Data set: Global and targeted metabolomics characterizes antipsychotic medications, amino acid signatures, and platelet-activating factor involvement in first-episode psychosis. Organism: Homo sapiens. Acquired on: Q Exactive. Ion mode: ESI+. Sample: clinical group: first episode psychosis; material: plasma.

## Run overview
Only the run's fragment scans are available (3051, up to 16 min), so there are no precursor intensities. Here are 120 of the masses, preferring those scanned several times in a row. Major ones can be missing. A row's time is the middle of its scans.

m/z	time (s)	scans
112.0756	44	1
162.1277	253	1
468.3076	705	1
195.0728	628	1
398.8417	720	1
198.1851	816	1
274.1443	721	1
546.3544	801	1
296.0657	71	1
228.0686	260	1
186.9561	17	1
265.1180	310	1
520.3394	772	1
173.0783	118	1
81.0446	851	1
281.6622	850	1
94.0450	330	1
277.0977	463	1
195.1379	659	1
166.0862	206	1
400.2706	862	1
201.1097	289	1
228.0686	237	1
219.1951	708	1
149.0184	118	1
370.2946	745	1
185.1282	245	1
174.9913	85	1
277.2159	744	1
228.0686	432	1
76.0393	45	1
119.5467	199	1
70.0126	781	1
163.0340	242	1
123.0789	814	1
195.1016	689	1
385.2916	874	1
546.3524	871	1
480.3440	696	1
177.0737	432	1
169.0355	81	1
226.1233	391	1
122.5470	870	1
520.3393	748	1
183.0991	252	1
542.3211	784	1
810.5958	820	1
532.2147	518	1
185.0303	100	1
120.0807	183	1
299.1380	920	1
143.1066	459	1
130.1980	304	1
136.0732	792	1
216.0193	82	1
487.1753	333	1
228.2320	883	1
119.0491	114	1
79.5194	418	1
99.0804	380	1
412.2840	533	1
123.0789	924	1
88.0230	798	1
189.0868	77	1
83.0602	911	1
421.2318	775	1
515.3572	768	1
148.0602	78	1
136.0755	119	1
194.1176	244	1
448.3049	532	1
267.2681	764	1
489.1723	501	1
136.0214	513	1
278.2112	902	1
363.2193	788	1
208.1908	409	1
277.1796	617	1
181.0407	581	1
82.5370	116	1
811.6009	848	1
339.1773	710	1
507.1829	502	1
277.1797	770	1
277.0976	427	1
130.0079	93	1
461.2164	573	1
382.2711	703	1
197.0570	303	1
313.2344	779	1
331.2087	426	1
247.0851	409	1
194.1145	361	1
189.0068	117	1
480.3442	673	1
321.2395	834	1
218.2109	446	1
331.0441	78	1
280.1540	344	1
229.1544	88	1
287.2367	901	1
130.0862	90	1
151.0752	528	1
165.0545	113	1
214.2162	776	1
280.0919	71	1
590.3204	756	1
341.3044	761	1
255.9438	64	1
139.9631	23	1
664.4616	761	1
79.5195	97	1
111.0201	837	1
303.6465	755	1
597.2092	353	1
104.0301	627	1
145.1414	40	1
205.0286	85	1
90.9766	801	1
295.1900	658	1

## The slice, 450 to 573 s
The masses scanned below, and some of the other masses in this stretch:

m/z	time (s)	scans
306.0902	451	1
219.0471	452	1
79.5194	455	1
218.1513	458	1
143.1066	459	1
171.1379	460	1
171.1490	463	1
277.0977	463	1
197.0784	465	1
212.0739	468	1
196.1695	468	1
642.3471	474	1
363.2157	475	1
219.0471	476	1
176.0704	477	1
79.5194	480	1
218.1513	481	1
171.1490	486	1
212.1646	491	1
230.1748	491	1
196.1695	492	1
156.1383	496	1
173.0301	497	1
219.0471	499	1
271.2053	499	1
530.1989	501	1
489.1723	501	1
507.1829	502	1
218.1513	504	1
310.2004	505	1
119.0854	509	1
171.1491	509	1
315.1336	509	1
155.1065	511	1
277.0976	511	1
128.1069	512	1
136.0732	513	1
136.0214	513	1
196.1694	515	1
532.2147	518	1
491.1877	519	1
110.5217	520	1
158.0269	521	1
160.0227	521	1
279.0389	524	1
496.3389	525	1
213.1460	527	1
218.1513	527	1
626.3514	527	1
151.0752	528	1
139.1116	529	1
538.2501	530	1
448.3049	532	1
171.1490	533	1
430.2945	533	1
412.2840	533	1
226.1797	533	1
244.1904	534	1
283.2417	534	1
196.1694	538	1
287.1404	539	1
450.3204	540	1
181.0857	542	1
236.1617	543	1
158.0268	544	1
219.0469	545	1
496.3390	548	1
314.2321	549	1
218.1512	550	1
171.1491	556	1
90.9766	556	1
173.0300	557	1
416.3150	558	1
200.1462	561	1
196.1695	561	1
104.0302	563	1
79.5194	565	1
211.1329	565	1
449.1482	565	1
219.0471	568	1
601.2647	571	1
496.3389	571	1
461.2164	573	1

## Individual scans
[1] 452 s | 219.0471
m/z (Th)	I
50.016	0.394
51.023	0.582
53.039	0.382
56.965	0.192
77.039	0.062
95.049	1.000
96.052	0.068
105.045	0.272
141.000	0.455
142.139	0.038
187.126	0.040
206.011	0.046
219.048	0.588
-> Best structure, with high confidence: Diphenylsulfone, O=S(=O)(c1ccccc1)c1ccccc1 (C12H10O2S, [M+H]+). (p = 0.93). Likely class: Benzene and substituted derivatives.
Fragment ions:
219.048 = C12H11O2S+ precursor
141.000 = C6H5O2S+ (loss of C6H6)
95.049 = C6H7O+ (loss of C6H4OS)
77.039 = C6H5+ phenyl
53.039 = C4H5+ (loss of C8H6O2S)
51.023 = C4H3+ (loss of C8H8O2S)
50.016 = C4H2+•
Candidates for C12H10O2S [M+H]+, with the chance of each:
Diphenylsulfone, O=S(=O)(c1ccccc1)c1ccccc1: 93%
other: 7%

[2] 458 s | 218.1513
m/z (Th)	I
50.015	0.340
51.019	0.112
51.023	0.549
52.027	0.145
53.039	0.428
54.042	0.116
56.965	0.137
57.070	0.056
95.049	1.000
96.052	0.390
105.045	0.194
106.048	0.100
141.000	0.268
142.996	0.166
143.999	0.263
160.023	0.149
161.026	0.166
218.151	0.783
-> Ion formula C12H21NNaO+; adduct and structure open. Another ion of the same compound would help confirm this. (p = 0.96).
Fragment ions:
218.151 = C12H21NNaO+ precursor
95.049 = C6H7O+ (loss of C6H14NNa)
57.070 = C4H9+ (loss of C8H12NNaO)
53.039 = C4H5+ (loss of C8H16NNaO)
51.023 = C4H3+ (loss of C8H18NNaO)
50.015 = C4H2+•

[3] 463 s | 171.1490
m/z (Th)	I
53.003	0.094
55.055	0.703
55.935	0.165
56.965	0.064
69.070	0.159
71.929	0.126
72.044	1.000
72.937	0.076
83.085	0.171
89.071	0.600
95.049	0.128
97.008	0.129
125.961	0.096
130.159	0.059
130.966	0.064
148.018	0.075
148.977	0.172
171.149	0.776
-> C9H19N2O+; most likely C9H18N2O as [M+H]+. No structure assigned. (p = 0.95).
Fragment ions:
171.149 = C9H19N2O+ precursor
89.071 = C3H9N2O+ (loss of C6H10)
83.085 = C6H11+ (loss of C3H8N2O)
72.044 = C3H6NO+ (loss of C6H13N)
69.070 = C5H9+ (loss of C4H10N2O)
55.055 = C4H7+ (loss of C5H12N2O)
53.003 = C3HO+
Candidates for C9H18N2O [M+H]+, with the chance of each:
3-Cyclohexyl-1,1-dimethylurea, CN(C)C(=O)NC1CCCCC1: 31%
N,N,4,4,6-pentamethyl-5,6-dihydro-1,3-oxazin-2-amine, CC1CC(C)(C)N=C(N(C)C)O1: 3%
other: 66%

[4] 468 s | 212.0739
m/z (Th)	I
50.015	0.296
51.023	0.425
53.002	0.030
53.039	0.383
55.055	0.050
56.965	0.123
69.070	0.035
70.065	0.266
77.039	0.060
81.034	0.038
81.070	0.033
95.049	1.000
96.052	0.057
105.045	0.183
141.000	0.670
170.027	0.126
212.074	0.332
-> Tentative composition C10H14NO2S+. (p = 0.54).
Fragment ions:
212.074 = C10H14NO2S+ precursor
170.027 = C7H8NO2S+ (loss of C3H6)
141.000 = C6H5O2S+ (loss of C4H9N)
95.049 = C6H7O+ (loss of C4H7NOS)
77.039 = C6H5+ (loss of C4H9NO2S)
70.065 = C4H8N+ (loss of C6H6O2S)
55.055 = C4H7+ (loss of C6H7NO2S)
53.039 = C4H5+ (loss of C6H9NO2S)
51.023 = C4H3+ (loss of C6H11NO2S)
50.015 = C4H2+•
Candidates for C10H13NO2S [M+H]+, with the chance of each:
1-(benzenesulfonyl)pyrrolidine, O=S(=O)(c1ccccc1)N1CCCC1: 44%
other: 56%

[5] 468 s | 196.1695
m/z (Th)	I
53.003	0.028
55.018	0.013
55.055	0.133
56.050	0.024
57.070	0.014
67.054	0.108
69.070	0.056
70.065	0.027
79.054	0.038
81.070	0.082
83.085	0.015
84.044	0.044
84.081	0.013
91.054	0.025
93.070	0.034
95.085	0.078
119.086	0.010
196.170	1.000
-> C12H22NO+; most likely C12H21NO as [M+H]+. No structure assigned. (p = 0.75).
Fragment ions:
196.170 = C12H22NO+ precursor
119.086 = C9H11+
95.085 = C7H11+ (loss of C5H11NO)
93.070 = C7H9+ (loss of C5H13NO)
91.054 = C7H7+
84.081 = C5H10N+ (loss of C7H12O)
84.044 = C4H6NO+ (loss of C8H16)
83.085 = C6H11+ (loss of C6H11NO)
81.070 = C6H9+ (loss of C6H13NO)
79.054 = C6H7+ (loss of C6H15NO)
70.065 = C4H8N+ (loss of C8H14O)
69.070 = C5H9+ (loss of C7H13NO)
67.054 = C5H7+ (loss of C7H15NO)
57.070 = C4H9+ (loss of C8H13NO)
56.050 = C3H6N+ (loss of C9H16O)
55.055 = C4H7+ (loss of C8H15NO)
55.018 = C3H3O+ (loss of C9H19N)
53.003 = C3HO+ (loss of C9H21N)
Candidates for C12H21NO [M+H]+, with the chance of each:
5-[(E)-oct-1-enyl]pyrrolidin-2-one, CCCCCCC=CC1CCC(=O)N1: 16%
other: 84%

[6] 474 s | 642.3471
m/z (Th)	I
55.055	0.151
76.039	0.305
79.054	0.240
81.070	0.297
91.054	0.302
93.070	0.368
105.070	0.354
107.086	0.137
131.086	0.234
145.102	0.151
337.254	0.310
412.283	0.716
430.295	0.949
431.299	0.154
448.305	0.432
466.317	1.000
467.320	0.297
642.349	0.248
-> C32H52NO12+; most likely C32H51NO12 as [M+H]+. No structure assigned. (p = 0.91). Likely class: Steroids and steroid derivatives.
Fragment ions:
642.349 = C32H52NO12+ precursor
466.317 = C26H44NO6+ (loss of C6H8O6)
448.305 = C26H42NO5+ (loss of C6H10O7)
430.295 = C26H40NO4+
412.283 = C26H38NO3+
337.254 = C24H33O+
145.102 = C11H13+
131.086 = C10H11+
107.086 = C8H11+
105.070 = C8H9+
93.070 = C7H9+
91.054 = C7H7+
81.070 = C6H9+
79.054 = C6H7+
76.039 = C2H6NO2+
55.055 = C4H7+
Candidates for C32H51NO12 [M+H]+, with the chance of each:
CC(CCC(=O)NCC(=O)O)C1CCC2C3C(O)CC4CC(OC5OC(C(=O)O)C(O)C(O)C5O)CCC4(C)C3CC(O)C12C: 7%
CC(CCC(=O)NCC(=O)O)C1CCC2C3CCC4CC(OC5OC(C(=O)O)C(O)C(O)C5O)CC(O)C4(C)C3CC(O)C12C: 6%
CC(CCC(=O)NCC(=O)O)C1CCC2C3C(OC4OC(C(=O)O)C(O)C(O)C4O)C(O)C4CC(O)CCC4(C)C3CCC12C (in silico): 4%
CC(CCC(=O)NCC(=O)O)C1CCC2C3C(O)C(OC4OC(C(=O)O)C(O)C(O)C4O)C4CC(O)CCC4(C)C3CCC12C (in silico): 4%
other: 79%

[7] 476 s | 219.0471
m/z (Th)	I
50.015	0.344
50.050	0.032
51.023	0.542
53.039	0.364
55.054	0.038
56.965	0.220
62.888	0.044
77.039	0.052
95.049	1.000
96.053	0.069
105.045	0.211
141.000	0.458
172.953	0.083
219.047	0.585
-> Best structure, with high confidence: Diphenylsulfone, O=S(=O)(c1ccccc1)c1ccccc1 (C12H10O2S, [M+H]+). (p = 0.93). Likely class: Benzene and substituted derivatives.
Fragment ions:
219.047 = C12H11O2S+ precursor
141.000 = C6H5O2S+ (loss of C6H6)
95.049 = C6H7O+ (loss of C6H4OS)
77.039 = C6H5+ phenyl
53.039 = C4H5+ (loss of C8H6O2S)
51.023 = C4H3+ (loss of C8H8O2S)
50.015 = C4H2+•
Candidates for C12H10O2S [M+H]+, with the chance of each:
Diphenylsulfone, O=S(=O)(c1ccccc1)c1ccccc1: 93%
other: 7%

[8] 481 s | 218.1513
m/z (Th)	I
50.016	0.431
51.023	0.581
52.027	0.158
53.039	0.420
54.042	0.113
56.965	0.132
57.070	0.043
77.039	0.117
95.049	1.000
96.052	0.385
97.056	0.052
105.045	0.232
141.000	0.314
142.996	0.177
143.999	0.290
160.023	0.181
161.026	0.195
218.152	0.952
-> Ion formula C12H21NNaO+; adduct and structure open. Another ion of the same compound would help confirm this. (p = 0.95).
Fragment ions:
218.152 = C12H21NNaO+ precursor
95.049 = C6H7O+ (loss of C6H14NNa)
77.039 = C6H5+
57.070 = C4H9+ (loss of C8H12NNaO)
53.039 = C4H5+ (loss of C8H16NNaO)
51.023 = C4H3+ (loss of C8H18NNaO)
50.016 = C4H2+•

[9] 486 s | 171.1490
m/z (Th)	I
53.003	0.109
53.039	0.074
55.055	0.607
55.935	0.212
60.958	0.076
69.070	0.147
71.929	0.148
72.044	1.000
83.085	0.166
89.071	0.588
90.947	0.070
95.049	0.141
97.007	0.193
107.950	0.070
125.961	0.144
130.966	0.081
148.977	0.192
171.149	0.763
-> C9H19N2O+; most likely C9H18N2O as [M+H]+. No structure assigned. (p = 0.94).
Fragment ions:
171.149 = C9H19N2O+ precursor
89.071 = C3H9N2O+ (loss of C6H10)
83.085 = C6H11+ (loss of C3H8N2O)
72.044 = C3H6NO+ (loss of C6H13N)
69.070 = C5H9+ (loss of C4H10N2O)
55.055 = C4H7+ (loss of C5H12N2O)
53.039 = C4H5+ (loss of C5H14N2O)
53.003 = C3HO+
Candidates for C9H18N2O [M+H]+, with the chance of each:
3-Cyclohexyl-1,1-dimethylurea, CN(C)C(=O)NC1CCCCC1: 31%
N,N,4,4,6-pentamethyl-5,6-dihydro-1,3-oxazin-2-amine, CC1CC(C)(C)N=C(N(C)C)O1: 3%
other: 66%

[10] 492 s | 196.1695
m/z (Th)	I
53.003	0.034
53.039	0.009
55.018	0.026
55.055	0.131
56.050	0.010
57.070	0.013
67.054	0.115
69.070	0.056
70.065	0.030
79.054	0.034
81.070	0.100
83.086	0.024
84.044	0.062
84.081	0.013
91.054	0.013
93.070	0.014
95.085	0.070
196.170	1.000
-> C12H22NO+; most likely C12H21NO as [M+H]+. No structure assigned. (p = 0.75).
Fragment ions:
196.170 = C12H22NO+ precursor
95.085 = C7H11+ (loss of C5H11NO)
93.070 = C7H9+ (loss of C5H13NO)
91.054 = C7H7+
84.081 = C5H10N+ (loss of C7H12O)
84.044 = C4H6NO+ (loss of C8H16)
83.086 = C6H11+ (loss of C6H11NO)
81.070 = C6H9+ (loss of C6H13NO)
79.054 = C6H7+ (loss of C6H15NO)
70.065 = C4H8N+ (loss of C8H14O)
69.070 = C5H9+ (loss of C7H13NO)
67.054 = C5H7+ (loss of C7H15NO)
57.070 = C4H9+ (loss of C8H13NO)
56.050 = C3H6N+ (loss of C9H16O)
55.055 = C4H7+ (loss of C8H15NO)
55.018 = C3H3O+ (loss of C9H19N)
53.039 = C4H5+ (loss of C8H17NO)
53.003 = C3HO+ (loss of C9H21N)
Candidates for C12H21NO [M+H]+, with the chance of each:
5-[(E)-oct-1-enyl]pyrrolidin-2-one, CCCCCCC=CC1CCC(=O)N1: 16%
other: 84%

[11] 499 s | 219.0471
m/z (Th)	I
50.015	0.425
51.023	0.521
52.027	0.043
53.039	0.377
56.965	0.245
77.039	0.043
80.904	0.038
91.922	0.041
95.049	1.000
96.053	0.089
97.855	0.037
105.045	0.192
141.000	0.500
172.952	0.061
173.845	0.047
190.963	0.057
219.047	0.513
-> Best structure, with high confidence: Diphenylsulfone, O=S(=O)(c1ccccc1)c1ccccc1 (C12H10O2S, [M+H]+). (p = 0.93). Likely class: Benzene and substituted derivatives.
Fragment ions:
219.047 = C12H11O2S+ precursor
141.000 = C6H5O2S+ (loss of C6H6)
95.049 = C6H7O+ (loss of C6H4OS)
77.039 = C6H5+ phenyl
53.039 = C4H5+ (loss of C8H6O2S)
51.023 = C4H3+ (loss of C8H8O2S)
50.015 = C4H2+•
Candidates for C12H10O2S [M+H]+, with the chance of each:
Diphenylsulfone, O=S(=O)(c1ccccc1)c1ccccc1: 93%
other: 7%

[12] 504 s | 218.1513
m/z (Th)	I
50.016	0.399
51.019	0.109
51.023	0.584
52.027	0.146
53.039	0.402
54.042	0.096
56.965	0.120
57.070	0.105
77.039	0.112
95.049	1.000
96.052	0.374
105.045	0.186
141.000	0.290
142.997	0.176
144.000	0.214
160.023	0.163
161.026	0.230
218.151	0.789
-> Ion formula C12H21NNaO+; adduct and structure open. Another ion of the same compound would help confirm this. (p = 0.95).
Fragment ions:
218.151 = C12H21NNaO+ precursor
95.049 = C6H7O+ (loss of C6H14NNa)
77.039 = C6H5+
57.070 = C4H9+ (loss of C8H12NNaO)
53.039 = C4H5+ (loss of C8H16NNaO)
51.023 = C4H3+ (loss of C8H18NNaO)
50.016 = C4H2+•

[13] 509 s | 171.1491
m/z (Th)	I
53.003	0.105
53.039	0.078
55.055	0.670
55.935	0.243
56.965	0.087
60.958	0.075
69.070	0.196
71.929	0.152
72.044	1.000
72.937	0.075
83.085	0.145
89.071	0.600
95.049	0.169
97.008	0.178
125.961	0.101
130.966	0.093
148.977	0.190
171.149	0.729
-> C9H19N2O+; most likely C9H18N2O as [M+H]+. No structure assigned. (p = 0.94).
Fragment ions:
171.149 = C9H19N2O+ precursor
89.071 = C3H9N2O+ (loss of C6H10)
83.085 = C6H11+ (loss of C3H8N2O)
72.044 = C3H6NO+ (loss of C6H13N)
69.070 = C5H9+ (loss of C4H10N2O)
55.055 = C4H7+ (loss of C5H12N2O)
53.039 = C4H5+ (loss of C5H14N2O)
53.003 = C3HO+
Candidates for C9H18N2O [M+H]+, with the chance of each:
3-Cyclohexyl-1,1-dimethylurea, CN(C)C(=O)NC1CCCCC1: 31%
N,N,4,4,6-pentamethyl-5,6-dihydro-1,3-oxazin-2-amine, CC1CC(C)(C)N=C(N(C)C)O1: 3%
other: 66%

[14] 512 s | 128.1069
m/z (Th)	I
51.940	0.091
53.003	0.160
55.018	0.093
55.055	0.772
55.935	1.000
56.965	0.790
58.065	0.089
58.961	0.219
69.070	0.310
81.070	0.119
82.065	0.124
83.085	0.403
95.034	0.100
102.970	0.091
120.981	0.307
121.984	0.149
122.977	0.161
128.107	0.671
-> Ion formula C7H14NO+; adduct and structure open.

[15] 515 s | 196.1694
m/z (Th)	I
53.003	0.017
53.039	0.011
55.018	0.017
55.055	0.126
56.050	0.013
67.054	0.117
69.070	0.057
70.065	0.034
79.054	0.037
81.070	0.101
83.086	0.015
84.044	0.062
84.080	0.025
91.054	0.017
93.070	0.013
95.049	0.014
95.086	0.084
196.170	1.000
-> C12H22NO+; most likely C12H21NO as [M+H]+. No structure assigned. (p = 0.75).
Fragment ions:
196.170 = C12H22NO+ precursor
95.086 = C7H11+ (loss of C5H11NO)
95.049 = C6H7O+ (loss of C6H15N)
93.070 = C7H9+ (loss of C5H13NO)
91.054 = C7H7+
84.080 = C5H10N+ (loss of C7H12O)
84.044 = C4H6NO+ (loss of C8H16)
83.086 = C6H11+ (loss of C6H11NO)
81.070 = C6H9+ (loss of C6H13NO)
79.054 = C6H7+ (loss of C6H15NO)
70.065 = C4H8N+ (loss of C8H14O)
69.070 = C5H9+ (loss of C7H13NO)
67.054 = C5H7+ (loss of C7H15NO)
56.050 = C3H6N+ (loss of C9H16O)
55.055 = C4H7+ (loss of C8H15NO)
55.018 = C3H3O+ (loss of C9H19N)
53.039 = C4H5+ (loss of C8H17NO)
53.003 = C3HO+ (loss of C9H21N)
Candidates for C12H21NO [M+H]+, with the chance of each:
5-[(E)-oct-1-enyl]pyrrolidin-2-one, CCCCCCC=CC1CCC(=O)N1: 17%
other: 83%

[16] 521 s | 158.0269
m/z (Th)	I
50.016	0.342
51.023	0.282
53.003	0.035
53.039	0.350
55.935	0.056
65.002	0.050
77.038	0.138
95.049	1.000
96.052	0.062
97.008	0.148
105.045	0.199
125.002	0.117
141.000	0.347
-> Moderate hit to Benzenesulfonamide, N=S(=O)(O)c1ccccc1; C6H7NO2S as [M+H]+. The formula is firmer than the structure.
Fragment ions:
95.049 = C6H7O+ (loss of HNOS)
77.038 = C6H5+ (loss of H3NO2S)
65.002 = C4HO+ (loss of C2H7NOS)
53.039 = C4H5+ (loss of C2H3NO2S)
51.023 = C4H3+ (loss of C2H5NO2S)
50.016 = C4H2+•

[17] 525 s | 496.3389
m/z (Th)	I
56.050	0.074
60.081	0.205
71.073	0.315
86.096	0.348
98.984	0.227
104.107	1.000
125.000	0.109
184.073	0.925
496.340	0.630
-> Level 3: LPC 16:0 | C24H50NO7P | [M+H]+.
Fragment ions:
496.340 = C24H51NO7P+ precursor
184.073 = C5H15NO4P+
125.000 = C2H6O4P+
104.107 = C5H14NO+
98.984 = H4O4P+
86.096 = C5H12N+
60.081 = C3H10N+
56.050 = C3H6N+

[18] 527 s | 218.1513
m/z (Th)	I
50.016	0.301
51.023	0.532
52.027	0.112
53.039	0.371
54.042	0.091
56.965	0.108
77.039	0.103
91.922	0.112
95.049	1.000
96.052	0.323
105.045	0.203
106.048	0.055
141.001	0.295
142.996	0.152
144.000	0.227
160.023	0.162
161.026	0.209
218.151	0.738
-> Ion formula C12H21NNaO+; adduct and structure open. Another ion of the same compound would help confirm this. (p = 0.94).
Fragment ions:
218.151 = C12H21NNaO+ precursor
95.049 = C6H7O+ (loss of C6H14NNa)
77.039 = C6H5+
53.039 = C4H5+ (loss of C8H16NNaO)
51.023 = C4H3+ (loss of C8H18NNaO)
50.016 = C4H2+•

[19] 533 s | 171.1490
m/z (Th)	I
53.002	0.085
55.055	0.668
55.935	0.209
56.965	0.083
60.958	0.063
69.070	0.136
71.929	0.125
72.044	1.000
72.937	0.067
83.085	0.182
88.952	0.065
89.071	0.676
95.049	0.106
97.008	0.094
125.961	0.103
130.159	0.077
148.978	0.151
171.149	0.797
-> C9H19N2O+; most likely C9H18N2O as [M+H]+. No structure assigned. (p = 0.95).
Fragment ions:
171.149 = C9H19N2O+ precursor
89.071 = C3H9N2O+ (loss of C6H10)
83.085 = C6H11+ (loss of C3H8N2O)
72.044 = C3H6NO+ (loss of C6H13N)
69.070 = C5H9+ (loss of C4H10N2O)
55.055 = C4H7+ (loss of C5H12N2O)
53.002 = C3HO+
Candidates for C9H18N2O [M+H]+, with the chance of each:
3-Cyclohexyl-1,1-dimethylurea, CN(C)C(=O)NC1CCCCC1: 31%
N,N,4,4,6-pentamethyl-5,6-dihydro-1,3-oxazin-2-amine, CC1CC(C)(C)N=C(N(C)C)O1: 3%
other: 66%

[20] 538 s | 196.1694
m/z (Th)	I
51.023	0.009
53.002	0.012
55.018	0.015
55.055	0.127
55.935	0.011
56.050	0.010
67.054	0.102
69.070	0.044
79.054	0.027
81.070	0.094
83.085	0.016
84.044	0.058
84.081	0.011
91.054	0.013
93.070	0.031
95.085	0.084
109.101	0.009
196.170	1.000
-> Ion formula C12H22NO+; adduct and structure open. (p = 1.00).
Fragment ions:
196.170 = C12H22NO+ precursor
109.101 = C8H13+ (loss of C4H9NO)
95.085 = C7H11+ (loss of C5H11NO)
93.070 = C7H9+ (loss of C5H13NO)
91.054 = C7H7+
84.081 = C5H10N+ (loss of C7H12O)
84.044 = C4H6NO+ (loss of C8H16)
83.085 = C6H11+ (loss of C6H11NO)
81.070 = C6H9+ (loss of C6H13NO)
79.054 = C6H7+ (loss of C6H15NO)
69.070 = C5H9+ (loss of C7H13NO)
67.054 = C5H7+ (loss of C7H15NO)
56.050 = C3H6N+ (loss of C9H16O)
55.055 = C4H7+ (loss of C8H15NO)
55.018 = C3H3O+ (loss of C9H19N)
53.002 = C3HO+ (loss of C9H21N)
51.023 = C4H3+ (loss of C8H19NO)

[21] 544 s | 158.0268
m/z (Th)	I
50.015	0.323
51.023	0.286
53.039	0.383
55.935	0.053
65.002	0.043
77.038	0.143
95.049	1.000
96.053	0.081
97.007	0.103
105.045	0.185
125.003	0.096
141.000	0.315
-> Level 3: C6H7NO2S | [M+H]+ | Benzenesulfonamide or isomer | N=S(=O)(O)c1ccccc1.
Fragment ions:
95.049 = C6H7O+ (loss of HNOS)
77.038 = C6H5+ (loss of H3NO2S)
65.002 = C4HO+ (loss of C2H7NOS)
53.039 = C4H5+ (loss of C2H3NO2S)
51.023 = C4H3+ (loss of C2H5NO2S)
50.015 = C4H2+•

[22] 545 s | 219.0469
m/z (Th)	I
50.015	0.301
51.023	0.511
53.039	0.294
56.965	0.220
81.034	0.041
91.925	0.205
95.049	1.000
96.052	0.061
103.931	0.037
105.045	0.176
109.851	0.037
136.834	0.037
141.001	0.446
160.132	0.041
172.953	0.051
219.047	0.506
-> Best structure, with high confidence: Diphenylsulfone, O=S(=O)(c1ccccc1)c1ccccc1 (C12H10O2S, [M+H]+). (p = 0.91). Likely class: Benzene and substituted derivatives.
Fragment ions:
219.047 = C12H11O2S+ precursor
141.001 = C6H5O2S+ (loss of C6H6)
95.049 = C6H7O+ (loss of C6H4OS)
81.034 = C5H5O+ (loss of C7H6OS)
53.039 = C4H5+ (loss of C8H6O2S)
51.023 = C4H3+ (loss of C8H8O2S)
50.015 = C4H2+•
Candidates for C12H10O2S [M+H]+, with the chance of each:
Diphenylsulfone, O=S(=O)(c1ccccc1)c1ccccc1: 91%
other: 9%

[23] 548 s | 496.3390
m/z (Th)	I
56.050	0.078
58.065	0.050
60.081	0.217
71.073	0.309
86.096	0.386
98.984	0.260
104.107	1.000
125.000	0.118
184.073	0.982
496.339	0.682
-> Lipid: LPC 16:0 (C24H50NO7P, [M+H]+).
Fragment ions:
496.339 = C24H51NO7P+ precursor
184.073 = C5H15NO4P+
125.000 = C2H6O4P+
104.107 = C5H14NO+
98.984 = H4O4P+
86.096 = C5H12N+
60.081 = C3H10N+
58.065 = C3H8N+
56.050 = C3H6N+

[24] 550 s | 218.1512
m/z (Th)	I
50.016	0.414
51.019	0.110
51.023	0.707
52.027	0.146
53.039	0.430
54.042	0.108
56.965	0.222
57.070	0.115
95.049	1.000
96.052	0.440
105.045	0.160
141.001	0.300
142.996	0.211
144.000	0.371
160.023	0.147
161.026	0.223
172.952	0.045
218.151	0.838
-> Ion formula C12H21NNaO+; adduct and structure open. Another ion of the same compound would help confirm this. (p = 0.95).
Fragment ions:
218.151 = C12H21NNaO+ precursor
95.049 = C6H7O+ (loss of C6H14NNa)
57.070 = C4H9+ (loss of C8H12NNaO)
53.039 = C4H5+ (loss of C8H16NNaO)
51.023 = C4H3+ (loss of C8H18NNaO)
50.016 = C4H2+•

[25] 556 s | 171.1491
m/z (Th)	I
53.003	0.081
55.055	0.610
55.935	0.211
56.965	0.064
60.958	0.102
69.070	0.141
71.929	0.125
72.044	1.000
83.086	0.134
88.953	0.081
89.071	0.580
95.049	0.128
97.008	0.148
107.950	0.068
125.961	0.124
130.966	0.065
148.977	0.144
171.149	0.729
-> C9H19N2O+; most likely C9H18N2O as [M+H]+. No structure assigned. (p = 0.94).
Fragment ions:
171.149 = C9H19N2O+ precursor
89.071 = C3H9N2O+ (loss of C6H10)
83.086 = C6H11+ (loss of C3H8N2O)
72.044 = C3H6NO+ (loss of C6H13N)
69.070 = C5H9+ (loss of C4H10N2O)
55.055 = C4H7+ (loss of C5H12N2O)
53.003 = C3HO+
Candidates for C9H18N2O [M+H]+, with the chance of each:
3-Cyclohexyl-1,1-dimethylurea, CN(C)C(=O)NC1CCCCC1: 31%
N,N,4,4,6-pentamethyl-5,6-dihydro-1,3-oxazin-2-amine, CC1CC(C)(C)N=C(N(C)C)O1: 3%
other: 66%

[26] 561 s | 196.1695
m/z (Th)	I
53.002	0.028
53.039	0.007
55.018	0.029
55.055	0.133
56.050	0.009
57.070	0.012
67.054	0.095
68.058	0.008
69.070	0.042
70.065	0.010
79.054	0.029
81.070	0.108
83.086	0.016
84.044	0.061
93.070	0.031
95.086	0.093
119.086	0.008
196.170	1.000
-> C12H22NO+; most likely C12H21NO as [M+H]+. No structure assigned. (p = 0.75).
Fragment ions:
196.170 = C12H22NO+ precursor
119.086 = C9H11+
95.086 = C7H11+ (loss of C5H11NO)
93.070 = C7H9+ (loss of C5H13NO)
84.044 = C4H6NO+ (loss of C8H16)
83.086 = C6H11+ (loss of C6H11NO)
81.070 = C6H9+ (loss of C6H13NO)
79.054 = C6H7+ (loss of C6H15NO)
70.065 = C4H8N+ (loss of C8H14O)
69.070 = C5H9+ (loss of C7H13NO)
67.054 = C5H7+ (loss of C7H15NO)
57.070 = C4H9+ (loss of C8H13NO)
56.050 = C3H6N+ (loss of C9H16O)
55.055 = C4H7+ (loss of C8H15NO)
55.018 = C3H3O+ (loss of C9H19N)
53.039 = C4H5+ (loss of C8H17NO)
53.002 = C3HO+ (loss of C9H21N)
Candidates for C12H21NO [M+H]+, with the chance of each:
5-[(E)-oct-1-enyl]pyrrolidin-2-one, CCCCCCC=CC1CCC(=O)N1: 17%
other: 83%

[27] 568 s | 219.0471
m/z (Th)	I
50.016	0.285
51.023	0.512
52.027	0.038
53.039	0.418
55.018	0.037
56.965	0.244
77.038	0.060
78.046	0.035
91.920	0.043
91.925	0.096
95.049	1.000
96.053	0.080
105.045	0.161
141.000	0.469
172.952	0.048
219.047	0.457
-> Best structure, with high confidence: Diphenylsulfone, O=S(=O)(c1ccccc1)c1ccccc1 (C12H10O2S, [M+H]+). (p = 0.93). Likely class: Benzene and substituted derivatives.
Fragment ions:
219.047 = C12H11O2S+ precursor
141.000 = C6H5O2S+ (loss of C6H6)
95.049 = C6H7O+ (loss of C6H4OS)
77.038 = C6H5+ phenyl
53.039 = C4H5+ (loss of C8H6O2S)
51.023 = C4H3+ (loss of C8H8O2S)
50.016 = C4H2+•
Candidates for C12H10O2S [M+H]+, with the chance of each:
Diphenylsulfone, O=S(=O)(c1ccccc1)c1ccccc1: 93%
other: 7%

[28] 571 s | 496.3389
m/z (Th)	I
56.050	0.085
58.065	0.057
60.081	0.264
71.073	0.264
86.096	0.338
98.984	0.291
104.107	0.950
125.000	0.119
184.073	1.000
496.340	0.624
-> Level 3: LPC 16:0 | C24H50NO7P | [M+H]+. Branching and the place of the chain on the backbone are not determined.
Fragment ions:
496.340 = C24H51NO7P+ precursor
184.073 = C5H15NO4P+
125.000 = C2H6O4P+
104.107 = C5H14NO+
98.984 = H4O4P+
86.096 = C5H12N+
60.081 = C3H10N+
58.065 = C3H8N+
56.050 = C3H6N+

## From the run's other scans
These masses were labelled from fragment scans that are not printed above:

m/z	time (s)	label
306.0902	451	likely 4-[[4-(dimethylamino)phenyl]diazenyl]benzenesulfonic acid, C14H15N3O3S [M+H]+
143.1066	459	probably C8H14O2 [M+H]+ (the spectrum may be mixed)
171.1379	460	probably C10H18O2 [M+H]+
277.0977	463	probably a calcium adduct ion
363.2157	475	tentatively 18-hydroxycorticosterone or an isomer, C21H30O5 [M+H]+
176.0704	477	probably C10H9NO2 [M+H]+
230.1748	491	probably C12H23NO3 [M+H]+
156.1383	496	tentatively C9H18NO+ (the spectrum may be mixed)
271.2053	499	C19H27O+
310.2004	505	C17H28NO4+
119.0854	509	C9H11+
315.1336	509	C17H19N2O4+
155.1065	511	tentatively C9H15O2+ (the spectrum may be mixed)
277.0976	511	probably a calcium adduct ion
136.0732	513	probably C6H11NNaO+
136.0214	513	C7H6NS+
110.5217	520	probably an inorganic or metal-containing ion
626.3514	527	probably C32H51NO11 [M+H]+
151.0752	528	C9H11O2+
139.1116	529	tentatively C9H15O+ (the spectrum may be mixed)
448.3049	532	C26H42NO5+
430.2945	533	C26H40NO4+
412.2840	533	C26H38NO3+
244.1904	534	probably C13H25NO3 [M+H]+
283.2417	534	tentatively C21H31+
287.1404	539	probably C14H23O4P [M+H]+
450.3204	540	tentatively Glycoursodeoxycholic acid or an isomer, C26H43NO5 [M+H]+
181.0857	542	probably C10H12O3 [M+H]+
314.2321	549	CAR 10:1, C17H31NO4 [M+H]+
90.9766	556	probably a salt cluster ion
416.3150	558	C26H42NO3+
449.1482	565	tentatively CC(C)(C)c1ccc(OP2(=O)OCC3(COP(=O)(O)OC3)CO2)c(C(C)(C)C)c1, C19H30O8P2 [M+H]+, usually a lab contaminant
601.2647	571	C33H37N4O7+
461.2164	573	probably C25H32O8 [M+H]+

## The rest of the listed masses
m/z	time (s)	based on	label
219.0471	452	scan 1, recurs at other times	Diphenylsulfone, C12H10O2S [M+H]+, usually a lab contaminant (perhaps background, or a peak's tail)
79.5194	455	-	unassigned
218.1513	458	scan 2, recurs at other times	probably C12H21NNaO+ (perhaps background, or a peak's tail)
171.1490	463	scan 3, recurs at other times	probably C9H18N2O [M+H]+ (perhaps background, or a peak's tail)
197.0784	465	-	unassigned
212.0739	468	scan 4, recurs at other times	tentatively C10H14NO2S+ (perhaps background, or a peak's tail)
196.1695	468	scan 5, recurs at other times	probably C12H21NO [M+H]+ (perhaps background, or a peak's tail)
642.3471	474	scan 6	probably C32H51NO12 [M+H]+
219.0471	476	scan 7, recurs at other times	Diphenylsulfone, C12H10O2S [M+H]+, usually a lab contaminant (perhaps background, or a peak's tail)
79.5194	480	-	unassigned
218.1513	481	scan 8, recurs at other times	probably C12H21NNaO+ (perhaps background, or a peak's tail)
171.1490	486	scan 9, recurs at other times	probably C9H18N2O [M+H]+ (perhaps background, or a peak's tail)
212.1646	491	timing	probably [M+H-H2O]+ of the molecule that gives 230.1748 (C12H23NO3)
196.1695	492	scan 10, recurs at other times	probably C12H21NO [M+H]+ (perhaps background, or a peak's tail)
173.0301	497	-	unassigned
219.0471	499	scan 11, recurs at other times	Diphenylsulfone, C12H10O2S [M+H]+, usually a lab contaminant (perhaps background, or a peak's tail)
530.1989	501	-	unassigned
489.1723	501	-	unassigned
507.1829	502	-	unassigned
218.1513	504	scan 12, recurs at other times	probably C12H21NNaO+ (perhaps background, or a peak's tail)
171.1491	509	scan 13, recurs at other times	probably C9H18N2O [M+H]+ (perhaps background, or a peak's tail)
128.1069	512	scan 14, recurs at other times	probably C7H14NO+ (perhaps background, or a peak's tail)
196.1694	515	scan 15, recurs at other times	probably C12H21NO [M+H]+ (perhaps background, or a peak's tail)
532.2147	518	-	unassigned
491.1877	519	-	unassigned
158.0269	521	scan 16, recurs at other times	tentatively Benzenesulfonamide or an isomer, C6H7NO2S [M+H]+ (perhaps background, or a peak's tail)
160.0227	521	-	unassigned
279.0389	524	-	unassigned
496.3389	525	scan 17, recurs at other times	LPC 16:0, C24H50NO7P [M+H]+ (perhaps background, or a peak's tail)
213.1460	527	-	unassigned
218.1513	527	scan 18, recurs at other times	probably C12H21NNaO+ (perhaps background, or a peak's tail)
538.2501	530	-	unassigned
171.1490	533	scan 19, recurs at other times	probably C9H18N2O [M+H]+ (perhaps background, or a peak's tail)
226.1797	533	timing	probably [M+H-H2O]+ of the molecule that gives 244.1904 (C13H25NO3)
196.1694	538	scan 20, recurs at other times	C12H22NO+ (perhaps background, or a peak's tail)
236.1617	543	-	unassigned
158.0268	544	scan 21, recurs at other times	tentatively Benzenesulfonamide or an isomer, C6H7NO2S [M+H]+ (perhaps background, or a peak's tail)
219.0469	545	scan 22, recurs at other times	Diphenylsulfone, C12H10O2S [M+H]+, usually a lab contaminant (perhaps background, or a peak's tail)
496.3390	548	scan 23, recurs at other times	LPC 16:0, C24H50NO7P [M+H]+ (perhaps background, or a peak's tail)
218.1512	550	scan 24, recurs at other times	probably C12H21NNaO+ (perhaps background, or a peak's tail)
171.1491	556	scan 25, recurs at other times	probably C9H18N2O [M+H]+ (perhaps background, or a peak's tail)
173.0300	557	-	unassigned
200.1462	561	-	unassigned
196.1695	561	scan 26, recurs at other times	probably C12H21NO [M+H]+ (perhaps background, or a peak's tail)
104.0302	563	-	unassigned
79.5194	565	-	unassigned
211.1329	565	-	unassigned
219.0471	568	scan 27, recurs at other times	Diphenylsulfone, C12H10O2S [M+H]+, usually a lab contaminant (perhaps background, or a peak's tail)
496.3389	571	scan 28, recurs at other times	LPC 16:0, C24H50NO7P [M+H]+ (perhaps background, or a peak's tail)

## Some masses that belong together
- At 491 s, 2 masses probably come from one molecule, C12H23NO3: 230.1748 [M+H]+ and 212.1646 [M+H-H2O]+.
- At 534 s, 2 masses probably come from one molecule, C13H25NO3: 244.1904 [M+H]+ and 226.1797 [M+H-H2O]+.